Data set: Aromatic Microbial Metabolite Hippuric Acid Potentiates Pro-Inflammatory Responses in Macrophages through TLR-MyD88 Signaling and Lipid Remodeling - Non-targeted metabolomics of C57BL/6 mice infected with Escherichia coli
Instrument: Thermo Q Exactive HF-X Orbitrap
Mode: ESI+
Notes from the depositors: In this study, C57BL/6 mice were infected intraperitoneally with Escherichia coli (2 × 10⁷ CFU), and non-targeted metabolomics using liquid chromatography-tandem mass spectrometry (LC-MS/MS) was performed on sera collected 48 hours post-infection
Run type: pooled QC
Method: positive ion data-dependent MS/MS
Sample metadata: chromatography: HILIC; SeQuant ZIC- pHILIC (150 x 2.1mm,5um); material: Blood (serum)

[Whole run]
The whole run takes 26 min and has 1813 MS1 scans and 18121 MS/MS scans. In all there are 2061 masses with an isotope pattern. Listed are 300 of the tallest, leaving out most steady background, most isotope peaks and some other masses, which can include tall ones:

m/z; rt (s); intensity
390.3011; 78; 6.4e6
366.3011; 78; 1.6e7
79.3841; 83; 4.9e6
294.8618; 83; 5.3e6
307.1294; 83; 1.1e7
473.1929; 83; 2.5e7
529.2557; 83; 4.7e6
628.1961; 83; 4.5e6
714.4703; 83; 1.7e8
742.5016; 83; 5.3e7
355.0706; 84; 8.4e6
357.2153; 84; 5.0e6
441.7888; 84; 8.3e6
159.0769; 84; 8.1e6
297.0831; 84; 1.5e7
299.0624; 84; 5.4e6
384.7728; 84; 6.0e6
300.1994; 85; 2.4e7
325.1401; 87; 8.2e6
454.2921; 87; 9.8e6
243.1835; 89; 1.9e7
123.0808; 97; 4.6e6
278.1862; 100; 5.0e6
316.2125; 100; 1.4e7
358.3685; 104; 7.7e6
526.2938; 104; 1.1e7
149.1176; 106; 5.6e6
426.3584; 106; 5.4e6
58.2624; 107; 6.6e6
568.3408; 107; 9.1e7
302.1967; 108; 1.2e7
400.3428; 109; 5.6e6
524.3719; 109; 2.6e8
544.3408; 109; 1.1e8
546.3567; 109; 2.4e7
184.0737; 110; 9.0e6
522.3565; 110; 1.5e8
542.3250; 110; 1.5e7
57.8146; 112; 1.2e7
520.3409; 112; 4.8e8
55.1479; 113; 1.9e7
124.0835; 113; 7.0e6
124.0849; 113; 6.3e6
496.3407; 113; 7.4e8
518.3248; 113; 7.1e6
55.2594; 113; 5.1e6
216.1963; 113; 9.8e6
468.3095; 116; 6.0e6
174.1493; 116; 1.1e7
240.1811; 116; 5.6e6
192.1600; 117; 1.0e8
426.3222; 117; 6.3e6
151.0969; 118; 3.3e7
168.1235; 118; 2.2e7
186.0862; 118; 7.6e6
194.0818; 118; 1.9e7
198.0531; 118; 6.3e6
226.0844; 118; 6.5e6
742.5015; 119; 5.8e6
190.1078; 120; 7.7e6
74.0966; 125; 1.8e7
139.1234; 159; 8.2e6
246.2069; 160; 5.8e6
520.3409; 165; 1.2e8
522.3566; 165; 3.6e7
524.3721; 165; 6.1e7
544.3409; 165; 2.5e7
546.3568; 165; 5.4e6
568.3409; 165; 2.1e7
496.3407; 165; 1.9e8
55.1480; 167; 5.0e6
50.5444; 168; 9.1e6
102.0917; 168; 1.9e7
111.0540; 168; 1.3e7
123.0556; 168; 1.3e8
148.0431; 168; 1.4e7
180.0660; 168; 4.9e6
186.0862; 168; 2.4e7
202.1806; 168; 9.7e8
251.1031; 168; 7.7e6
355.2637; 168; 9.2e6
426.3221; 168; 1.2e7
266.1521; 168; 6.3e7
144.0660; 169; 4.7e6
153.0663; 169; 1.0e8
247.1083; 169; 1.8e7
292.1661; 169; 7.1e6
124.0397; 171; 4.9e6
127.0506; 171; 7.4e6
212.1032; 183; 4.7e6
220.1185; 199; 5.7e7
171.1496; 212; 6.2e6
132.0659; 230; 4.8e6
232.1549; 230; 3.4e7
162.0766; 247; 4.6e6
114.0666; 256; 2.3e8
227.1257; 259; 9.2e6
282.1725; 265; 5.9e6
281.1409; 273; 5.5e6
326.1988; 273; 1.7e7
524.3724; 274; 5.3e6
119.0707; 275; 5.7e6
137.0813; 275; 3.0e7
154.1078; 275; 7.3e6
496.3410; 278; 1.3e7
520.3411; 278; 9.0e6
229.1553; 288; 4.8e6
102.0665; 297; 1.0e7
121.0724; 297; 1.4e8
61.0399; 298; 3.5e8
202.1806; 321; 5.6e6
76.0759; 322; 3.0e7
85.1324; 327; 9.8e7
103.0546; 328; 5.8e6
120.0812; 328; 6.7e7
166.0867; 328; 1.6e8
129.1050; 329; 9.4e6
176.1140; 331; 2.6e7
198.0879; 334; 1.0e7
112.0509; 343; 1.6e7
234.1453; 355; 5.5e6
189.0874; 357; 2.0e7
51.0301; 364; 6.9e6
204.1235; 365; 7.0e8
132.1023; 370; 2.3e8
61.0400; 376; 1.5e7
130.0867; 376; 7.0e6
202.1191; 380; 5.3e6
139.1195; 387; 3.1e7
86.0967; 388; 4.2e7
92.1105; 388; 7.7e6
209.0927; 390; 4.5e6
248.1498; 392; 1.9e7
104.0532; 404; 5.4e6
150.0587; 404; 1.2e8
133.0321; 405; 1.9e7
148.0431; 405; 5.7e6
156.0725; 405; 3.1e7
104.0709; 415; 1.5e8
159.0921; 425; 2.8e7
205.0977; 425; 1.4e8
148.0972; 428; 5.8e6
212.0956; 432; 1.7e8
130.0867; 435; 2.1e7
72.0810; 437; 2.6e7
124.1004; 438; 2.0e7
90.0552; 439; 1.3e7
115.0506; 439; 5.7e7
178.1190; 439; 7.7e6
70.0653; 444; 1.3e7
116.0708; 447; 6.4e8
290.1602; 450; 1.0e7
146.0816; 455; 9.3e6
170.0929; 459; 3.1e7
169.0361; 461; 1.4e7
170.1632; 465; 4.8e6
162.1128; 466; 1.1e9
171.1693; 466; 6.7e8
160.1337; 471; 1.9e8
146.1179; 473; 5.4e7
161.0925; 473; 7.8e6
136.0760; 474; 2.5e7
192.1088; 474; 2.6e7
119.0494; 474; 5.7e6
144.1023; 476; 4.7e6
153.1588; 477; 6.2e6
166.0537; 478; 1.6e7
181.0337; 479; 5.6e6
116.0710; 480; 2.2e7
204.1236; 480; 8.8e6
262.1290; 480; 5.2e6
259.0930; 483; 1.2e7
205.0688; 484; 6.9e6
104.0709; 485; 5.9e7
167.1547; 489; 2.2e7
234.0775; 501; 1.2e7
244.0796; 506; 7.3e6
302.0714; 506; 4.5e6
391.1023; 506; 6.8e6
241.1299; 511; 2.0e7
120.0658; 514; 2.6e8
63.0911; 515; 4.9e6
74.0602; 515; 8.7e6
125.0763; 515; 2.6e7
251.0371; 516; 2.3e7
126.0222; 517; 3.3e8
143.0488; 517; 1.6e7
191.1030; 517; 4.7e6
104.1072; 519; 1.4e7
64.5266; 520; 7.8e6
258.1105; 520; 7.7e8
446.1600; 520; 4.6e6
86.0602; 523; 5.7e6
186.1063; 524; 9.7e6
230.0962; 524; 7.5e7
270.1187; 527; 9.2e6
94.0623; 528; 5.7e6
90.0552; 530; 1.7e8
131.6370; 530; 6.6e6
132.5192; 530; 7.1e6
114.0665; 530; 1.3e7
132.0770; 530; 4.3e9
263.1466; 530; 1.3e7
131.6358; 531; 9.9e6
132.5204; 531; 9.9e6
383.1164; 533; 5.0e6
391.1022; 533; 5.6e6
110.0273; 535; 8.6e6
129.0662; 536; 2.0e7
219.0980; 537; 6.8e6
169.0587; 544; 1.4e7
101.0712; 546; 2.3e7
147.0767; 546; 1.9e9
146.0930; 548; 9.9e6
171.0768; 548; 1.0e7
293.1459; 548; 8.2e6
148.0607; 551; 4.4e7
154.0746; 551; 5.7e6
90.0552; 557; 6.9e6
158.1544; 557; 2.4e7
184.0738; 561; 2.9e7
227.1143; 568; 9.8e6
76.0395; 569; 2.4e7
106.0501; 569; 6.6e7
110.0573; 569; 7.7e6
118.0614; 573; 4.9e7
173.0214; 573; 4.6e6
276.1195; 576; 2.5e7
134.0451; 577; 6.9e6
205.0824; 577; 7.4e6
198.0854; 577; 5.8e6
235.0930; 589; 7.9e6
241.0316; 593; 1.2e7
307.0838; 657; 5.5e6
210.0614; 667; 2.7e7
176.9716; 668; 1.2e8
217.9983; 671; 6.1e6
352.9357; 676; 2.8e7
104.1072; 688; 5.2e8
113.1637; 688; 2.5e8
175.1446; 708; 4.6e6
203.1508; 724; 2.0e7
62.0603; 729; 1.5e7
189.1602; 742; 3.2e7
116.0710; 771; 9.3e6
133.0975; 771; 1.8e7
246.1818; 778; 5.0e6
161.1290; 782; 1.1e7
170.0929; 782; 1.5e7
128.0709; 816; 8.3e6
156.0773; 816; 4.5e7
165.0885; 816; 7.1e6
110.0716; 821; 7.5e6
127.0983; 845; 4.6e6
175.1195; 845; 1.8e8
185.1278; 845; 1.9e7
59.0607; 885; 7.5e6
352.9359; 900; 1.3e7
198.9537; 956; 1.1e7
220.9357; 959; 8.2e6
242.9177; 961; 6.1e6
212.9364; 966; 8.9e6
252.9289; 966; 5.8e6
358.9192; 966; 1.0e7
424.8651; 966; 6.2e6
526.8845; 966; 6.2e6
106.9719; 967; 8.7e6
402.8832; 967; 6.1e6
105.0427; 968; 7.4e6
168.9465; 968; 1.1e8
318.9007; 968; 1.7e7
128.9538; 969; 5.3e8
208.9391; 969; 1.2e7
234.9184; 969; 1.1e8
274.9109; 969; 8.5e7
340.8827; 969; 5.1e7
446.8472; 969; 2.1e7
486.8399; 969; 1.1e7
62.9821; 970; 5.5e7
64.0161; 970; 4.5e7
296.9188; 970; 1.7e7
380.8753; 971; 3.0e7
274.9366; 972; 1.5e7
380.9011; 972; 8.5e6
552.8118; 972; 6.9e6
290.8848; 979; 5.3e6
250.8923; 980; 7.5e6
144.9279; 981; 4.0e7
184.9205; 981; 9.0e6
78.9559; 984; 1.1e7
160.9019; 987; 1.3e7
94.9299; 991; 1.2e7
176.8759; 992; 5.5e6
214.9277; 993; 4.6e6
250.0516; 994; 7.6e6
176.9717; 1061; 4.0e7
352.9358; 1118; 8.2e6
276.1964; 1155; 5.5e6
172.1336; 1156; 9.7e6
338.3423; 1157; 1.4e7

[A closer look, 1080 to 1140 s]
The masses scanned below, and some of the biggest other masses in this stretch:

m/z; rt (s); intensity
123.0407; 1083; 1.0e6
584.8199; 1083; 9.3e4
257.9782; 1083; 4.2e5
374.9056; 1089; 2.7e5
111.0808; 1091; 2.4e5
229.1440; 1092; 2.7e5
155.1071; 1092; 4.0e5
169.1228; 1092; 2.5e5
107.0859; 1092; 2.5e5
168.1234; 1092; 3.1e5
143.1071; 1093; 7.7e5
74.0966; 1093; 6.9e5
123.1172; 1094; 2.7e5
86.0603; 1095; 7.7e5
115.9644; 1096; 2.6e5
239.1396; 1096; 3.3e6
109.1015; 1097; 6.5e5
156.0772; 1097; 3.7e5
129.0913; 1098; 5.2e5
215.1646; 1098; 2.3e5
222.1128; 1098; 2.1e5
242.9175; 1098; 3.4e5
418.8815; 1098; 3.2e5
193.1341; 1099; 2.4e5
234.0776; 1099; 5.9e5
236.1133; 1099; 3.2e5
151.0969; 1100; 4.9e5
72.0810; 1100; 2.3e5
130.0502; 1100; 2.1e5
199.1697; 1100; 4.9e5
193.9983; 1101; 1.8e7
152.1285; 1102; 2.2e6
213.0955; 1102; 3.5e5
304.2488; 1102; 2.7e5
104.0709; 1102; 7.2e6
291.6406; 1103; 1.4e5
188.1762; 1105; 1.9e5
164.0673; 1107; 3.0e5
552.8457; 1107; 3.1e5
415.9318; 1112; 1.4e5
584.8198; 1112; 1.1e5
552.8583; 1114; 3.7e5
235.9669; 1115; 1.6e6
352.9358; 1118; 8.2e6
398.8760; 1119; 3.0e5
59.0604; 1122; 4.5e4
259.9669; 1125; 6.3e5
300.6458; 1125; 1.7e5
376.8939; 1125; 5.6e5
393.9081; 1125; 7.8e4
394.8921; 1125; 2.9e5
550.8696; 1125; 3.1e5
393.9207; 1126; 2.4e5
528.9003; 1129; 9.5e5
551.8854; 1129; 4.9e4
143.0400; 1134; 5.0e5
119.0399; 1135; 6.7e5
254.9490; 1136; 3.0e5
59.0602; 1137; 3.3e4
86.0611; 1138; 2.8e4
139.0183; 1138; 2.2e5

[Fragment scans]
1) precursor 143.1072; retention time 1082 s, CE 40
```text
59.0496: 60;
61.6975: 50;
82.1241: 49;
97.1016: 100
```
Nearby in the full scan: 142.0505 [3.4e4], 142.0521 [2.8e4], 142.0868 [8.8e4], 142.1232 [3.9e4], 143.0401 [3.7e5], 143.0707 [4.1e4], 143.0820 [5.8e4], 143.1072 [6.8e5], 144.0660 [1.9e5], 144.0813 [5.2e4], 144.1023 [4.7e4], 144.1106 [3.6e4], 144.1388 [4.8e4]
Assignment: The ion is C8H15O2+. Estimated probability 1.00.
Peaks:
59.0496: C3H7O+ (loss of C5H8O)
97.1016: C7H13+ (loss of CH2O2)

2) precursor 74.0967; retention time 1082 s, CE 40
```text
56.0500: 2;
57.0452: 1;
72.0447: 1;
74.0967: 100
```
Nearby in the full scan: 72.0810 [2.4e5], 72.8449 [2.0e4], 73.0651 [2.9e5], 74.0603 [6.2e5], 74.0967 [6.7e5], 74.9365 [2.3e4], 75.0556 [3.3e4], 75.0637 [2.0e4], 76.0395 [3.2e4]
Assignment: Ion formula probably C4H12N+.

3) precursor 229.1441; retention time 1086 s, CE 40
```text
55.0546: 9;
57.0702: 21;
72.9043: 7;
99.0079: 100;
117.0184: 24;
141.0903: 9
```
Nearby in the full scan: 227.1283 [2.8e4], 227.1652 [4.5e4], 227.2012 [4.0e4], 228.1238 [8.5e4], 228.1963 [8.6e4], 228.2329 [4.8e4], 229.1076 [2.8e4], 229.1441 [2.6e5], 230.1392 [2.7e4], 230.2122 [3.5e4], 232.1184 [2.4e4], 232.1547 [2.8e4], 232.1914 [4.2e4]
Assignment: Likely formula C12H20O4 ([M+H]+, ion C12H21O4+). Estimated probability 0.98. Likely class: Fatty Acyls.
Peaks:
55.0546: C4H7+
57.0702: C4H9+
99.0079: C4H3O3+
117.0184: C4H5O4+

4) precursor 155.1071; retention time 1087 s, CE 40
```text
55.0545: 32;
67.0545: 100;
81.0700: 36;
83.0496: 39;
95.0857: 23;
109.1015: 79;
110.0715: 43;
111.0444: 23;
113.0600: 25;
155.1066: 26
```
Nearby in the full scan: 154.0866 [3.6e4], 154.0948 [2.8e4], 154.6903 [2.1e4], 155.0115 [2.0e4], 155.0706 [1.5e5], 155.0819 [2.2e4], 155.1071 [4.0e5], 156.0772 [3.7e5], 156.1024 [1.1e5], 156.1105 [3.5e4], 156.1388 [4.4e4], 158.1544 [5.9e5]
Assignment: The ion is C9H15O2+. Estimated probability 1.00.
Peaks:
55.0545: C4H7+
67.0545: C5H7+ (loss of C4H8O2)
81.0700: C6H9+ (loss of C3H6O2)
83.0496: C5H7O+ (loss of C4H8O)
95.0857: C7H11+ (loss of C2H4O2)
109.1015: C8H13+ (loss of CH2O2)
111.0444: C6H7O2+ (loss of C3H8)
113.0600: C6H9O2+ (loss of C3H6)
155.1066: precursor

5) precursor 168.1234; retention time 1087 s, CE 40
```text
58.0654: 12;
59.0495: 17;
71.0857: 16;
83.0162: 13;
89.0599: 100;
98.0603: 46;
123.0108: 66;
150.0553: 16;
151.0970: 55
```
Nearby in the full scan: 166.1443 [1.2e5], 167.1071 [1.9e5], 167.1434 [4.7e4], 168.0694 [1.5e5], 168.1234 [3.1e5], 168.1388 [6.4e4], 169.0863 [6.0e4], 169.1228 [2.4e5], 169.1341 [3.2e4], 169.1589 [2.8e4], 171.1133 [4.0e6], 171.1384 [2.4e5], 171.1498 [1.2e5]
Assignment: The ion is C6H18NO4+. Estimated probability 1.00. Likely class: Organooxygen compounds.
Peaks:
59.0495: C3H7O+
71.0857: C5H11+
89.0599: C4H9O2+
151.0970: C6H15O4+ (loss of NH3)

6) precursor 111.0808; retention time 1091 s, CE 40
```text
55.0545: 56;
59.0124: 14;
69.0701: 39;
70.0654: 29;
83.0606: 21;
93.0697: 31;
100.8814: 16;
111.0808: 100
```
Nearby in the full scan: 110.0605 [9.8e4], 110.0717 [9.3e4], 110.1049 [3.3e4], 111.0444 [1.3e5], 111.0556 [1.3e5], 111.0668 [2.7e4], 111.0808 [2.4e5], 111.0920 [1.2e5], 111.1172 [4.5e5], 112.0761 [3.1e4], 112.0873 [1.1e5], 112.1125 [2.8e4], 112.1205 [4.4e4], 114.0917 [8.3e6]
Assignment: Losses from the precursor: H2O to 93.0697, C2H2O to 69.0701. Fragments with one fitting formula: 93.0697 C7H9+, 83.0606 C4H7N2+, 70.0654 C4H8N+, 69.0701 C5H9+, 55.0545 C4H7+. Possible markers: 70.0654 (proline immonium). The spectrum may be mixed.

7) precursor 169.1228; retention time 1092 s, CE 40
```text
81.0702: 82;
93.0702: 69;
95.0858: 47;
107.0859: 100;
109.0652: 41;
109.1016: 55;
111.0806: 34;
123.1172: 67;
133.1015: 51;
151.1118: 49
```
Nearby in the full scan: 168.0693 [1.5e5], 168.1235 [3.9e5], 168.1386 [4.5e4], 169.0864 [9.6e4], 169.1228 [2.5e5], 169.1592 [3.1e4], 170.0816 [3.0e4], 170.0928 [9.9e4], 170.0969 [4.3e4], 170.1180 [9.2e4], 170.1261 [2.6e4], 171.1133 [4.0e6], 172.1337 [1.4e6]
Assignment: The ion is C10H17O2+. Estimated probability 1.00.
Peaks:
81.0702: C6H9+ (loss of C4H8O2)
93.0702: C7H9+ (loss of C3H8O2)
95.0858: C7H11+ (loss of C3H6O2)
107.0859: C8H11+ (loss of C2H6O2)
109.0652: C7H9O+ (loss of C3H8O)
109.1016: C8H13+ (loss of C2H4O2)
111.0806: C7H11O+ (loss of C3H6O)
123.1172: C9H15+ (loss of CH2O2)
133.1015: C10H13+ (loss of 2 H2O)
151.1118: C10H15O+ (loss of H2O)

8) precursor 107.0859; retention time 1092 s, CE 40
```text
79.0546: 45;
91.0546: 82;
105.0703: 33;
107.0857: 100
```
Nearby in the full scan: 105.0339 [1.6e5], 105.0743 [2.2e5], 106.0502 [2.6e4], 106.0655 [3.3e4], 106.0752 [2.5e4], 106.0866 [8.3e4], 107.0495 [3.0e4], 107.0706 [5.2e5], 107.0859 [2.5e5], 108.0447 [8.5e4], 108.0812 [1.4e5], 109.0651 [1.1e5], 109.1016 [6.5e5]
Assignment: The ion is C8H11+. Estimated probability 1.00.
Peaks:
79.0546: C6H7+ (loss of C2H4)
91.0546: C7H7+ (loss of CH4)
107.0857: precursor
Chance of each structure for C8H12O [M+H-H2O]+:
2,5-dimethylcyclohexa-2,4-dien-1-ol, CC1=CC=C(C)C(O)C1 0.07
1,5-dimethylcyclohexa-2,4-dien-1-ol, CC1=CC=CC(C)(O)C1 0.06
1,4-dimethylcyclohexa-2,4-dien-1-ol, CC1=CCC(C)(O)C=C1 0.05
other 0.82

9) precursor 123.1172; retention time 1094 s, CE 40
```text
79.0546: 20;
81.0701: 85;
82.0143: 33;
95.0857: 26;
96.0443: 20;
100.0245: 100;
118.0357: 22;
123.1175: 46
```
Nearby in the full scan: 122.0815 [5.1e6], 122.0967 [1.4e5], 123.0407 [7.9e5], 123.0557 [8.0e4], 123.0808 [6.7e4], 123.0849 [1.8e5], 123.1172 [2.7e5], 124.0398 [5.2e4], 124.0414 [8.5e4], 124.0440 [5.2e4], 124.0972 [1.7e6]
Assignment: Ion formula probably C9H15+. The spectrum may be mixed.

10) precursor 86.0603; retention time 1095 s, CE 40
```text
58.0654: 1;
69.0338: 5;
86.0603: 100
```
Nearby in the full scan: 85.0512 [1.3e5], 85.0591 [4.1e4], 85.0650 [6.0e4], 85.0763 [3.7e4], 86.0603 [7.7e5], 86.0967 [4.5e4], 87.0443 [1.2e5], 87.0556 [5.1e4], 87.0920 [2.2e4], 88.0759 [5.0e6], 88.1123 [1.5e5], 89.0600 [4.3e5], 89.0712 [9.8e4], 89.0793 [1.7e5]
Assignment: Likely formula C4H7NO ([M+H]+, ion C4H8NO+). Estimated probability 0.87.
Peaks:
58.0654: C3H8N+ (loss of CO)
69.0338: C4H5O+ (loss of NH3)
86.0603: precursor

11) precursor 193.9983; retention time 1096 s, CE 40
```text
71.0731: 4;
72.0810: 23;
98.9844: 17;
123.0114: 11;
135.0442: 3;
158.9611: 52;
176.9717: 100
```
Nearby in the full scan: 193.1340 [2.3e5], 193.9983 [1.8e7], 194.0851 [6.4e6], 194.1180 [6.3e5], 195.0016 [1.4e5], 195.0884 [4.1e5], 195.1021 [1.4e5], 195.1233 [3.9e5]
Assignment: Likely Medronic acid, O=P(O)(O)CP(=O)(O)O (CH6O6P2, [M+NH4]+). Estimated probability 0.80. Likely class: Organic phosphonic acids and derivatives.
Peaks:
158.9611: CH5O5P2+ (loss of H2O + NH3)
176.9717: CH7O6P2+ (loss of NH3)
Chance of each structure for CH6O6P2 [M+NH4]+:
Medronic acid, O=P(O)(O)CP(=O)(O)O 0.80
other 0.20

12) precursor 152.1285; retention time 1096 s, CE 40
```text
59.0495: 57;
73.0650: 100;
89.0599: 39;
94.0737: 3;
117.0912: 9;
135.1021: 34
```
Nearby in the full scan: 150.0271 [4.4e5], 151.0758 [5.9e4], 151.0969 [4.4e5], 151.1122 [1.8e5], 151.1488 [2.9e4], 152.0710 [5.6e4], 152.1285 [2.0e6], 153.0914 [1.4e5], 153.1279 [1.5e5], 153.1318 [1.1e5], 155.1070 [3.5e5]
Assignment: Likely formula C6H14O3 ([M+NH4]+, ion C6H18NO3+). Estimated probability 0.97. Likely class: Organooxygen compounds.
Peaks:
59.0495: C3H7O+
73.0650: C4H9O+
89.0599: C4H9O2+
117.0912: C6H13O2+ (loss of H2O + NH3)
135.1021: C6H15O3+ (loss of NH3)
Chance of each structure for C6H14O3 [M+NH4]+:
2-(2-Ethoxyethoxy)ethanol, CCOCCOCCO 0.60
other 0.40

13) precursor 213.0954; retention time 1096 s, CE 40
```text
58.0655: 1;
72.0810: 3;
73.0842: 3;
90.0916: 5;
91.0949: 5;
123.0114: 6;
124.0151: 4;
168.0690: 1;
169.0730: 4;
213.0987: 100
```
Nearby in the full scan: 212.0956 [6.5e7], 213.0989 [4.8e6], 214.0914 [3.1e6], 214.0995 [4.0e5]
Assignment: Fragments with one fitting formula: 90.0916 C4H12NO+, 58.0655 C3H8N+. The spectrum may be mixed.

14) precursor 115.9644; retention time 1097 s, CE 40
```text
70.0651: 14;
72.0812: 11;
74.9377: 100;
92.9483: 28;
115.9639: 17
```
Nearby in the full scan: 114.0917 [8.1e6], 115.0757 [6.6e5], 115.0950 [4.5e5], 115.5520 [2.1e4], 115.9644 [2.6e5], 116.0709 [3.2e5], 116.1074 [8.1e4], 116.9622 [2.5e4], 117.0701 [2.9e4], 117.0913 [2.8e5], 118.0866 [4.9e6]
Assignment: Reads as inorganic or metal-containing ion. Estimated probability 0.80. The spectrum may be mixed.

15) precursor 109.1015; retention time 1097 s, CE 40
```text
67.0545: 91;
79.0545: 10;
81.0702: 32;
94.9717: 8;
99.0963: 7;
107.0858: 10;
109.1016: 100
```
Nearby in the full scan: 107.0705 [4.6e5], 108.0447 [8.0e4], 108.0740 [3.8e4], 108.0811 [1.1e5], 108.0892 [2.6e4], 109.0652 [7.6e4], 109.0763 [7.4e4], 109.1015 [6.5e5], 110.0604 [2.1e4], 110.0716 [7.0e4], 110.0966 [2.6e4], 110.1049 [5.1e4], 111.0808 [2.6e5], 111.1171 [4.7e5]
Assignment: The ion is C8H13+. Estimated probability 1.00.
Peaks:
67.0545: C5H7+ (loss of C3H6)
79.0545: C6H7+ (loss of C2H6)
81.0702: C6H9+ (loss of C2H4)
109.1016: precursor

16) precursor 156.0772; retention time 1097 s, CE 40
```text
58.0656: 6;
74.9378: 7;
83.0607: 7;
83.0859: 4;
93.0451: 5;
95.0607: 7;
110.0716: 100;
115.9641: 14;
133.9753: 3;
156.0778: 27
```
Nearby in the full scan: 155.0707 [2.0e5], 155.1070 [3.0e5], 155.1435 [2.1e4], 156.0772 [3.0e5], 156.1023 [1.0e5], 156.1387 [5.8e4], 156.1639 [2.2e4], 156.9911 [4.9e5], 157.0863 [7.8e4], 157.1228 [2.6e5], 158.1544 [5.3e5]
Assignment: Formula C6H9N3O2, ion [M+H]+. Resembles histidine (NC(Cc1cnc[nH]1)C(=O)O) but not peak for peak; possibly an isomer. Class: Organic acids and derivatives > Carboxylic acids and derivatives.
Peaks:
83.0607: C4H7N2+ (loss of C2H3NO2)
93.0451: C5H5N2+ (loss of CH5NO2)
95.0607: C5H7N2+ (loss of CH3NO2)
110.0716: C5H8N3+ (loss of CH2O2)
156.0778: precursor

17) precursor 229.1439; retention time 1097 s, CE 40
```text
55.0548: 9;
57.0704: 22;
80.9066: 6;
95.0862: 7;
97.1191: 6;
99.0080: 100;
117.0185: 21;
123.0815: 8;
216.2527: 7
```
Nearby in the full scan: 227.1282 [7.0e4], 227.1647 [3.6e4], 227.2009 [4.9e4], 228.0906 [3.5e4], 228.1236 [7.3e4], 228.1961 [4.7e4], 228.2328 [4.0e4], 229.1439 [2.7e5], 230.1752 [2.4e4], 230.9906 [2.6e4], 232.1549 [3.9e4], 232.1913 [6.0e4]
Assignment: Likely formula C12H20O4 ([M+H]+, ion C12H21O4+). Estimated probability 0.97. Likely class: Fatty Acyls.
Peaks:
55.0548: C4H7+
57.0704: C4H9+
95.0862: C7H11+
99.0080: C4H3O3+
117.0185: C4H5O4+
123.0815: C8H11O+

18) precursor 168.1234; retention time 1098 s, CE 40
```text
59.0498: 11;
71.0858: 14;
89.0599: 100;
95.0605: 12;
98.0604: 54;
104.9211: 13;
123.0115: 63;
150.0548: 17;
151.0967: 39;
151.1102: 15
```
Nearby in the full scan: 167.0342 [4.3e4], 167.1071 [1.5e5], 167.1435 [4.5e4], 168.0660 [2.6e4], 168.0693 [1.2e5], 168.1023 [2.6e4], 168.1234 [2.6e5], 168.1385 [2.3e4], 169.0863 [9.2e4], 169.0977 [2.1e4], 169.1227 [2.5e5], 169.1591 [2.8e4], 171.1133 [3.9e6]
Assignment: The ion is C6H18NO4+. Estimated probability 1.00. Likely class: Organooxygen compounds.
Peaks:
59.0498: C3H7O+
71.0858: C5H11+
89.0599: C4H9O2+
151.0967: C6H15O4+ (loss of NH3)

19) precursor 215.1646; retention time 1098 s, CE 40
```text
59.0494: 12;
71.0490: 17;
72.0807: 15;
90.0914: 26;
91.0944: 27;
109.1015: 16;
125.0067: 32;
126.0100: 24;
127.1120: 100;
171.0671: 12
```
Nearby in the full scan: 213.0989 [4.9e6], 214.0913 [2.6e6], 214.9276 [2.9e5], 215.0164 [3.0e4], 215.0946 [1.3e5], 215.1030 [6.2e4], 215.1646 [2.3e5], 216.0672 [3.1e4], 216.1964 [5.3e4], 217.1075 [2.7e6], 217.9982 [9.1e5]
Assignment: Likely formula C12H22O3 ([M+H]+, ion C12H23O3+). Estimated probability 0.74. The spectrum may be mixed.
Peaks:
59.0494: C3H7O+
71.0490: C4H7O+
109.1015: C8H13+
127.1120: C8H15O+ (loss of C4H8O2)

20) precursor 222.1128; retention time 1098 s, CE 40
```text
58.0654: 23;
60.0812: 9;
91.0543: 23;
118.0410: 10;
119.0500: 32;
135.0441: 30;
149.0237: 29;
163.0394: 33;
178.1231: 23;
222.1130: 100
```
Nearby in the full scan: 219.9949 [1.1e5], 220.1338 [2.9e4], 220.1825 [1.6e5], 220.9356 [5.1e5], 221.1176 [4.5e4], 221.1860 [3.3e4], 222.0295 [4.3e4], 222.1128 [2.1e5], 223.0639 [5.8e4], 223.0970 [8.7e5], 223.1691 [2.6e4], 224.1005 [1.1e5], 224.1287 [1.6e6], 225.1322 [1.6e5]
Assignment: The ion is C12H16NO3+. Estimated probability 0.99.
Peaks:
58.0654: C3H8N+
60.0812: C3H10N+
91.0543: C7H7+
118.0410: C8H6O+•
119.0500: C8H7O+
135.0441: C8H7O2+ (loss of C4H9NO)
149.0237: C8H5O3+ (loss of C4H11N)
163.0394: C9H7O3+ (loss of C3H9N)
178.1231: C11H16NO+ (loss of CO2)
222.1130: precursor

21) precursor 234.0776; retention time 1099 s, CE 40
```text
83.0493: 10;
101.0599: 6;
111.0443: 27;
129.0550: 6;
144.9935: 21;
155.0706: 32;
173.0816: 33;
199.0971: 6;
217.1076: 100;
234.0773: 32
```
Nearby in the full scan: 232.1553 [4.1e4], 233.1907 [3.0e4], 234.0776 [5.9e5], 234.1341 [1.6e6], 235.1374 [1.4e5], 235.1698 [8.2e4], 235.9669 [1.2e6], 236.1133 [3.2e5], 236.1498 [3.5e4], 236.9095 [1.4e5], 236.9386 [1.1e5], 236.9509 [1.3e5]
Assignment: Ion formula probably C7H17NNaO4S+. Much of the strong signal is not assigned to this ion. The spectrum may be mixed.

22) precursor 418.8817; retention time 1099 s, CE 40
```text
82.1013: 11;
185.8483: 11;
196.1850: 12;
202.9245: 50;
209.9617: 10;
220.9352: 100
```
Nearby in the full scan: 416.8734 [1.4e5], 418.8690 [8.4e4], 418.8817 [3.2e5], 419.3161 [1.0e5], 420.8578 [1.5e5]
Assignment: Reads as inorganic or metal-containing ion. Estimated probability 0.65.

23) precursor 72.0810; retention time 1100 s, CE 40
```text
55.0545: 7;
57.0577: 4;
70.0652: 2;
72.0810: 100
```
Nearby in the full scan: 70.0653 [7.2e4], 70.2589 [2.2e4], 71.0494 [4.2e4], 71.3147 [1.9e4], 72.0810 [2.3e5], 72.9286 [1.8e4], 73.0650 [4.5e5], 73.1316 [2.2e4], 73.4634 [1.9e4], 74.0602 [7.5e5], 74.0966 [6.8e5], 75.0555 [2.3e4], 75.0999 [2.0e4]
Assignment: The ion is C4H10N+. May be an in-source fragment. Estimated probability 1.00.
Peaks:
55.0545: C4H7+ (loss of NH3)
72.0810: precursor

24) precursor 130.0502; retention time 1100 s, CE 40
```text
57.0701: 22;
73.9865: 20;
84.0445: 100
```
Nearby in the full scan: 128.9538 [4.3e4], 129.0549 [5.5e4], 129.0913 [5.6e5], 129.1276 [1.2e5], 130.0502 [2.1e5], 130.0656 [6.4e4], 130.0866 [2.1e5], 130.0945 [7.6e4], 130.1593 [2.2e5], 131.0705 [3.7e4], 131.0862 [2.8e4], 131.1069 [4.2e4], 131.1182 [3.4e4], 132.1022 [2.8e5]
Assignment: Likely formula C5H7NO3 ([M+H]+, ion C5H8NO3+). Estimated probability 0.78. The spectrum may be mixed.
Peaks:
73.9865: CNO3+ (loss of C4H8)
84.0445: C4H6NO+ (loss of CH2O2)
Chance of each structure for C5H7NO3 [M+H]+:
Pyroglutamic acid, O=C1CCC(C(=O)O)N1 0.30
other 0.70

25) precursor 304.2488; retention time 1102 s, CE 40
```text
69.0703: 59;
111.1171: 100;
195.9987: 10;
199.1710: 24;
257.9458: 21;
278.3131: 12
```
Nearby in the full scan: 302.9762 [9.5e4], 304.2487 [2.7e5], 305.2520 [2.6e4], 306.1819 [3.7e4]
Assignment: [M+NH4]+ of C16H30O4; probably 2,2,4-Trimethyl-1,3-pentadienol diisobutyrate, CC(C)C(=O)OCC(C)(C)C(OC(=O)C(C)C)C(C)C or a near isomer. Estimated probability 0.80. Likely class: Carboxylic acids and derivatives.
Peaks:
69.0703: C5H9+
111.1171: C8H15+
Chance of each structure for C16H30O4 [M+NH4]+:
2,2,4-Trimethyl-1,3-pentadienol diisobutyrate, CC(C)C(=O)OCC(C)(C)C(OC(=O)C(C)C)C(C)C 0.44
other 0.56

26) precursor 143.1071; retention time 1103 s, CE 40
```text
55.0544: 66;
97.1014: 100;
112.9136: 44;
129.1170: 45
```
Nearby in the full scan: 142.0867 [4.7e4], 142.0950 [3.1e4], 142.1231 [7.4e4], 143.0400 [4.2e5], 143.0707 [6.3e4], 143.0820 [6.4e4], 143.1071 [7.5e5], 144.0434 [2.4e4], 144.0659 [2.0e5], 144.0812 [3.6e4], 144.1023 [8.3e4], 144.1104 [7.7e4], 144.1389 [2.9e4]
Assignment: Likely formula C8H14O2 ([M+H]+, ion C8H15O2+). Estimated probability 0.75.
Peaks:
55.0544: C4H7+ (loss of C4H8O2)
97.1014: C7H13+ (loss of CH2O2)
Chance of each structure for C8H14O2 [M+H]+:
Cycloheptanecarboxylic acid, O=C(O)C1CCCCCC1 0.30
2-propan-2-ylpent-3-enoic acid, CC=CC(C(=O)O)C(C)C 0.03
other 0.67

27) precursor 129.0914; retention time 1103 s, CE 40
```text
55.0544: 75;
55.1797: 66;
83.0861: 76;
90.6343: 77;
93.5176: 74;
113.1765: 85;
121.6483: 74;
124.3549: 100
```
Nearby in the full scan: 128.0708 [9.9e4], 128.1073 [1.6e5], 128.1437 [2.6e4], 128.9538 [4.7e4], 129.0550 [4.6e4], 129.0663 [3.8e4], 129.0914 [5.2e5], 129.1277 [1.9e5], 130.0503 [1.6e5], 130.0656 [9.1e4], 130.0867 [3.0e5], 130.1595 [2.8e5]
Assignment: The ion is C7H13O2+. A better scan would help confirm this. Much of the strong signal is not assigned to this ion.

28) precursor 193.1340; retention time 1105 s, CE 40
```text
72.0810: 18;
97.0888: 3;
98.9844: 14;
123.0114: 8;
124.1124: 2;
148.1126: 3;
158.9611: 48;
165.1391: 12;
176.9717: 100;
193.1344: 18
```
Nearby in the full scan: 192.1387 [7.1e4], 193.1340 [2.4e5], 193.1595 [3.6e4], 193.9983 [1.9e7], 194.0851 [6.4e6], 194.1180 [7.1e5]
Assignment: Ion formula probably C11H17N2O+. The call may need more than this one scan. Much of the strong signal is not assigned to this ion.

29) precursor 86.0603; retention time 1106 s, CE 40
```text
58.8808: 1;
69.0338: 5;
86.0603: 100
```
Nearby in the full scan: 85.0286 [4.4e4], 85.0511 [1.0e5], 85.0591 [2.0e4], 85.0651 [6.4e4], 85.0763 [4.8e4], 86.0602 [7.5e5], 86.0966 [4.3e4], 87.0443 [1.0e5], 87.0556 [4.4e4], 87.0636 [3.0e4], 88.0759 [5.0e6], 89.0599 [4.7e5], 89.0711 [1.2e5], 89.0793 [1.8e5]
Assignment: The ion is C4H8NO+. A better scan would help confirm this. Estimated probability 0.98.
Peaks:
69.0338: C4H5O+ (loss of NH3)
86.0603: precursor

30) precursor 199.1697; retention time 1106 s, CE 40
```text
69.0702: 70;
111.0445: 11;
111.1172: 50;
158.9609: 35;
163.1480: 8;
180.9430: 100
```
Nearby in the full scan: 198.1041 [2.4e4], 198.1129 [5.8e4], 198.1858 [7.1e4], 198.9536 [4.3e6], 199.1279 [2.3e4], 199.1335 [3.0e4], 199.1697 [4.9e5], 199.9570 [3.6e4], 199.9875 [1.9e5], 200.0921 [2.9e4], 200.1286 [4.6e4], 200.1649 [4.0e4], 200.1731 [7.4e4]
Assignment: The ion is C12H23O2+. The spectrum may be mixed.

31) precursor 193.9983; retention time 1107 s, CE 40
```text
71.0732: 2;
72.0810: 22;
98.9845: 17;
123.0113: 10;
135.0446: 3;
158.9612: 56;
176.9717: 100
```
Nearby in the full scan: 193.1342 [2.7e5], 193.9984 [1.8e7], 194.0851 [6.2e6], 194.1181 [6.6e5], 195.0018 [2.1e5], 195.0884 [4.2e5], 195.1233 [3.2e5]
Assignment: Likely Medronic acid, O=P(O)(O)CP(=O)(O)O (CH6O6P2, [M+NH4]+). Estimated probability 0.80. Likely class: Organic phosphonic acids and derivatives.
Peaks:
158.9612: CH5O5P2+ (loss of H2O + NH3)
176.9717: CH7O6P2+ (loss of NH3)
Chance of each structure for CH6O6P2 [M+NH4]+:
Medronic acid, O=P(O)(O)CP(=O)(O)O 0.80
other 0.20

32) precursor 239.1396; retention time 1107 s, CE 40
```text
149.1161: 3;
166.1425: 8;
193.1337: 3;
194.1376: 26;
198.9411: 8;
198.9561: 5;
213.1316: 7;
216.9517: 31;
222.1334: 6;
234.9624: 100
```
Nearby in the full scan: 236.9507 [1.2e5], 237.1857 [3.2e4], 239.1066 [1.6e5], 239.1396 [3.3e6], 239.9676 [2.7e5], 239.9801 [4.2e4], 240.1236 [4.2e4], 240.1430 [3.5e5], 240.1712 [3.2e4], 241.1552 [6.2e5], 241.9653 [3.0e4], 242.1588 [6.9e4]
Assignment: Ion formula probably C12H19N2O3+. The call may need more than this one scan. Much of the strong signal is not assigned to this ion.

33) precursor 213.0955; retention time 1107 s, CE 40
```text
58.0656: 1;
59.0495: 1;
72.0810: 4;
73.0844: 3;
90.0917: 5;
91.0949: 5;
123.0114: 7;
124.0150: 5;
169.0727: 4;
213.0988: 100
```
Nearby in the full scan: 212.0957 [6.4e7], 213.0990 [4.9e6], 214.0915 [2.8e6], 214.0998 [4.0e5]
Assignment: Fragments with one fitting formula: 90.0917 C4H12NO+, 59.0495 C3H7O+, 58.0656 C3H8N+. The spectrum may be mixed.

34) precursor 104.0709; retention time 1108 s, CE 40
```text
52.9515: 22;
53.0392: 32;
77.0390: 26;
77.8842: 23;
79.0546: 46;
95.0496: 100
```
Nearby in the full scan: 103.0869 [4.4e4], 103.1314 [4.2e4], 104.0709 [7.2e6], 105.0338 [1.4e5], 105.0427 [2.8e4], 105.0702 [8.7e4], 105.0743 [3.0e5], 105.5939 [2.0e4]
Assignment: Ion formula probably C4H10NO2+. Much of the strong signal is not assigned to this ion.

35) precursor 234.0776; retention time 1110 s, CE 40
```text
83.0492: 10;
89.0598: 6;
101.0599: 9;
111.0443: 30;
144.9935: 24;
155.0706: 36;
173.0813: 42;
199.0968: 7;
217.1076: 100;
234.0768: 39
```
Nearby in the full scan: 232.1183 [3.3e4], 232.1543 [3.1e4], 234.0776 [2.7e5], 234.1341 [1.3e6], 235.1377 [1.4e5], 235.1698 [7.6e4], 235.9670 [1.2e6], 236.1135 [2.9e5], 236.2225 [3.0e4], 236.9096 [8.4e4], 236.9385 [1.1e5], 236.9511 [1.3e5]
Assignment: Ion formula probably C7H17NNaO4S+. The spectrum may be mixed.

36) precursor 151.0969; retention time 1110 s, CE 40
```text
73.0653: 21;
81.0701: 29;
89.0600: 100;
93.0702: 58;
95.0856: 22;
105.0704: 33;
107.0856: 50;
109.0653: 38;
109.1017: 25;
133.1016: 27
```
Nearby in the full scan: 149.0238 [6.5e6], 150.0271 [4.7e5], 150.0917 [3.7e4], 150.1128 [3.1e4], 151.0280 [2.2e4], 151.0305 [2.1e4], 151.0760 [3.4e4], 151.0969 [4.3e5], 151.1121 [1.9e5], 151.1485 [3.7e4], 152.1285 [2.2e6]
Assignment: Likely formula C6H14O4 ([M+H]+, ion C6H15O4+).

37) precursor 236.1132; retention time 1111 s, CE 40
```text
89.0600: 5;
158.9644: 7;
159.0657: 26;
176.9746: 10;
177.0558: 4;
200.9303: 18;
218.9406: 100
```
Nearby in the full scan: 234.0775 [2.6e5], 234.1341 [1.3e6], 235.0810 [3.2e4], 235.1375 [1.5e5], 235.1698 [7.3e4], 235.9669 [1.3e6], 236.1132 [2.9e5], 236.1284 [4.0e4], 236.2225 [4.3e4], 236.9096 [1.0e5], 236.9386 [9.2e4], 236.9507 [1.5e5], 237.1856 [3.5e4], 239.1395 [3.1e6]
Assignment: The ion is C9H18NO6+. Much of the strong signal is not assigned to this ion. The spectrum may be mixed.

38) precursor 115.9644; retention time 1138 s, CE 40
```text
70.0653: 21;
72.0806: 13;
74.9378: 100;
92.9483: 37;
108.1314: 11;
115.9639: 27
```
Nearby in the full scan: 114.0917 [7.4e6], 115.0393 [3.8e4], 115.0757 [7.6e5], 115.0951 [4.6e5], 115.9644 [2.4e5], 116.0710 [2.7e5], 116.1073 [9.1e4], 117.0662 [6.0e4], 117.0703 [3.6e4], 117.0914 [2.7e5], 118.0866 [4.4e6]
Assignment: Reads as inorganic or metal-containing ion. Estimated probability 0.80. The spectrum may be mixed.

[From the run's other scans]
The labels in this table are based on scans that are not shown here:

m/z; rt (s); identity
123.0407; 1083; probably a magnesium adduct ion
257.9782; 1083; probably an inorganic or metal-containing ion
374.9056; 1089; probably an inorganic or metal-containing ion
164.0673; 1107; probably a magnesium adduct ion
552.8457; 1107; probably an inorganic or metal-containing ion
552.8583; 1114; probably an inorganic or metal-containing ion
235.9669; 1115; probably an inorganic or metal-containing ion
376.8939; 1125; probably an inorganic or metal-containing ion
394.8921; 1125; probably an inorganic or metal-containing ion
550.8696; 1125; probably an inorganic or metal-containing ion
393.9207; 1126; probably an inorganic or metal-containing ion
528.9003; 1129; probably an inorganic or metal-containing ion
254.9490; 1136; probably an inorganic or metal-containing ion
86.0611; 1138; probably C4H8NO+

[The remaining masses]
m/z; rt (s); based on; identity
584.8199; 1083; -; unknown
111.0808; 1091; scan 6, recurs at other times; unknown (perhaps background, or a peak's tail)
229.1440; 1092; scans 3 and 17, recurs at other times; probably C12H20O4 [M+H]+ (perhaps background, or a peak's tail)
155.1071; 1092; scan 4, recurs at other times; C9H15O2+ (perhaps background, or a peak's tail)
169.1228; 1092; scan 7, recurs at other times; C10H17O2+ (perhaps background, or a peak's tail)
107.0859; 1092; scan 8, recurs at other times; C8H11+ (perhaps background, or a peak's tail)
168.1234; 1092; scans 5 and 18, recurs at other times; C6H18NO4+ (perhaps background, or a peak's tail)
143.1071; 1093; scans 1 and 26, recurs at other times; probably C8H14O2 [M+H]+ (perhaps background, or a peak's tail)
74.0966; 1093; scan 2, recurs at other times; tentatively C4H12N+ (perhaps background, or a peak's tail)
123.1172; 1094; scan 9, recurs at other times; tentatively C9H15+ (the spectrum may be mixed) (perhaps background, or a peak's tail)
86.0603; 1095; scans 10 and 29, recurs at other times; probably C4H7NO [M+H]+ (perhaps background, or a peak's tail)
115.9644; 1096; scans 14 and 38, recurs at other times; probably an inorganic or metal-containing ion (perhaps background, or a peak's tail)
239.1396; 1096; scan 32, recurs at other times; tentatively C12H19N2O3+ (the spectrum may be mixed) (perhaps background, or a peak's tail)
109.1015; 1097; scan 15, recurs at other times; C8H13+ (perhaps background, or a peak's tail)
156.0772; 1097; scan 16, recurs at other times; tentatively histidine or an isomer, C6H9N3O2 [M+H]+ (perhaps background, or a peak's tail)
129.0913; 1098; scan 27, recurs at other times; probably C7H13O2+ (the spectrum may be mixed) (perhaps background, or a peak's tail)
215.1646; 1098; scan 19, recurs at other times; probably C12H22O3 [M+H]+ (the spectrum may be mixed) (perhaps background, or a peak's tail)
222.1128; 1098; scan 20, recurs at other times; C12H16NO3+ (perhaps background, or a peak's tail)
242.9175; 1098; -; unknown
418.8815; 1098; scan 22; probably an inorganic or metal-containing ion
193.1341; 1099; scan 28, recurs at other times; tentatively C11H17N2O+ (the spectrum may be mixed) (perhaps background, or a peak's tail)
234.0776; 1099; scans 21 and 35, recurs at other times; tentatively C7H17NNaO4S+ (the spectrum may be mixed) (perhaps background, or a peak's tail)
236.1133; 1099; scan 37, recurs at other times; probably C9H18NO6+ (the spectrum may be mixed) (perhaps background, or a peak's tail)
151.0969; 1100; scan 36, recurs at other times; probably C6H14O4 [M+H]+ (perhaps background, or a peak's tail)
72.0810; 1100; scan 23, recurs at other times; C4H10N+ (perhaps background, or a peak's tail)
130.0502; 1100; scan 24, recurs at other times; probably C5H7NO3 [M+H]+ (the spectrum may be mixed) (perhaps background, or a peak's tail)
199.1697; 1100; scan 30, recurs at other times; probably C12H23O2+ (the spectrum may be mixed) (perhaps background, or a peak's tail)
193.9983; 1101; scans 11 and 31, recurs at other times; likely Medronic acid, CH6O6P2 [M+NH4]+ (perhaps background, or a peak's tail)
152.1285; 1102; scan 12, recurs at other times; probably C6H14O3 [M+NH4]+ (perhaps background, or a peak's tail)
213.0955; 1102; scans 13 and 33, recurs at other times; unknown (perhaps background, or a peak's tail)
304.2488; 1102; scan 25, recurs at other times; likely 2,2,4-Trimethyl-1,3-pentadienol diisobutyrate or an isomer, C16H30O4 [M+NH4]+, usually a lab contaminant (perhaps background, or a peak's tail)
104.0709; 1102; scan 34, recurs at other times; tentatively C4H10NO2+ (the spectrum may be mixed) (perhaps background, or a peak's tail)
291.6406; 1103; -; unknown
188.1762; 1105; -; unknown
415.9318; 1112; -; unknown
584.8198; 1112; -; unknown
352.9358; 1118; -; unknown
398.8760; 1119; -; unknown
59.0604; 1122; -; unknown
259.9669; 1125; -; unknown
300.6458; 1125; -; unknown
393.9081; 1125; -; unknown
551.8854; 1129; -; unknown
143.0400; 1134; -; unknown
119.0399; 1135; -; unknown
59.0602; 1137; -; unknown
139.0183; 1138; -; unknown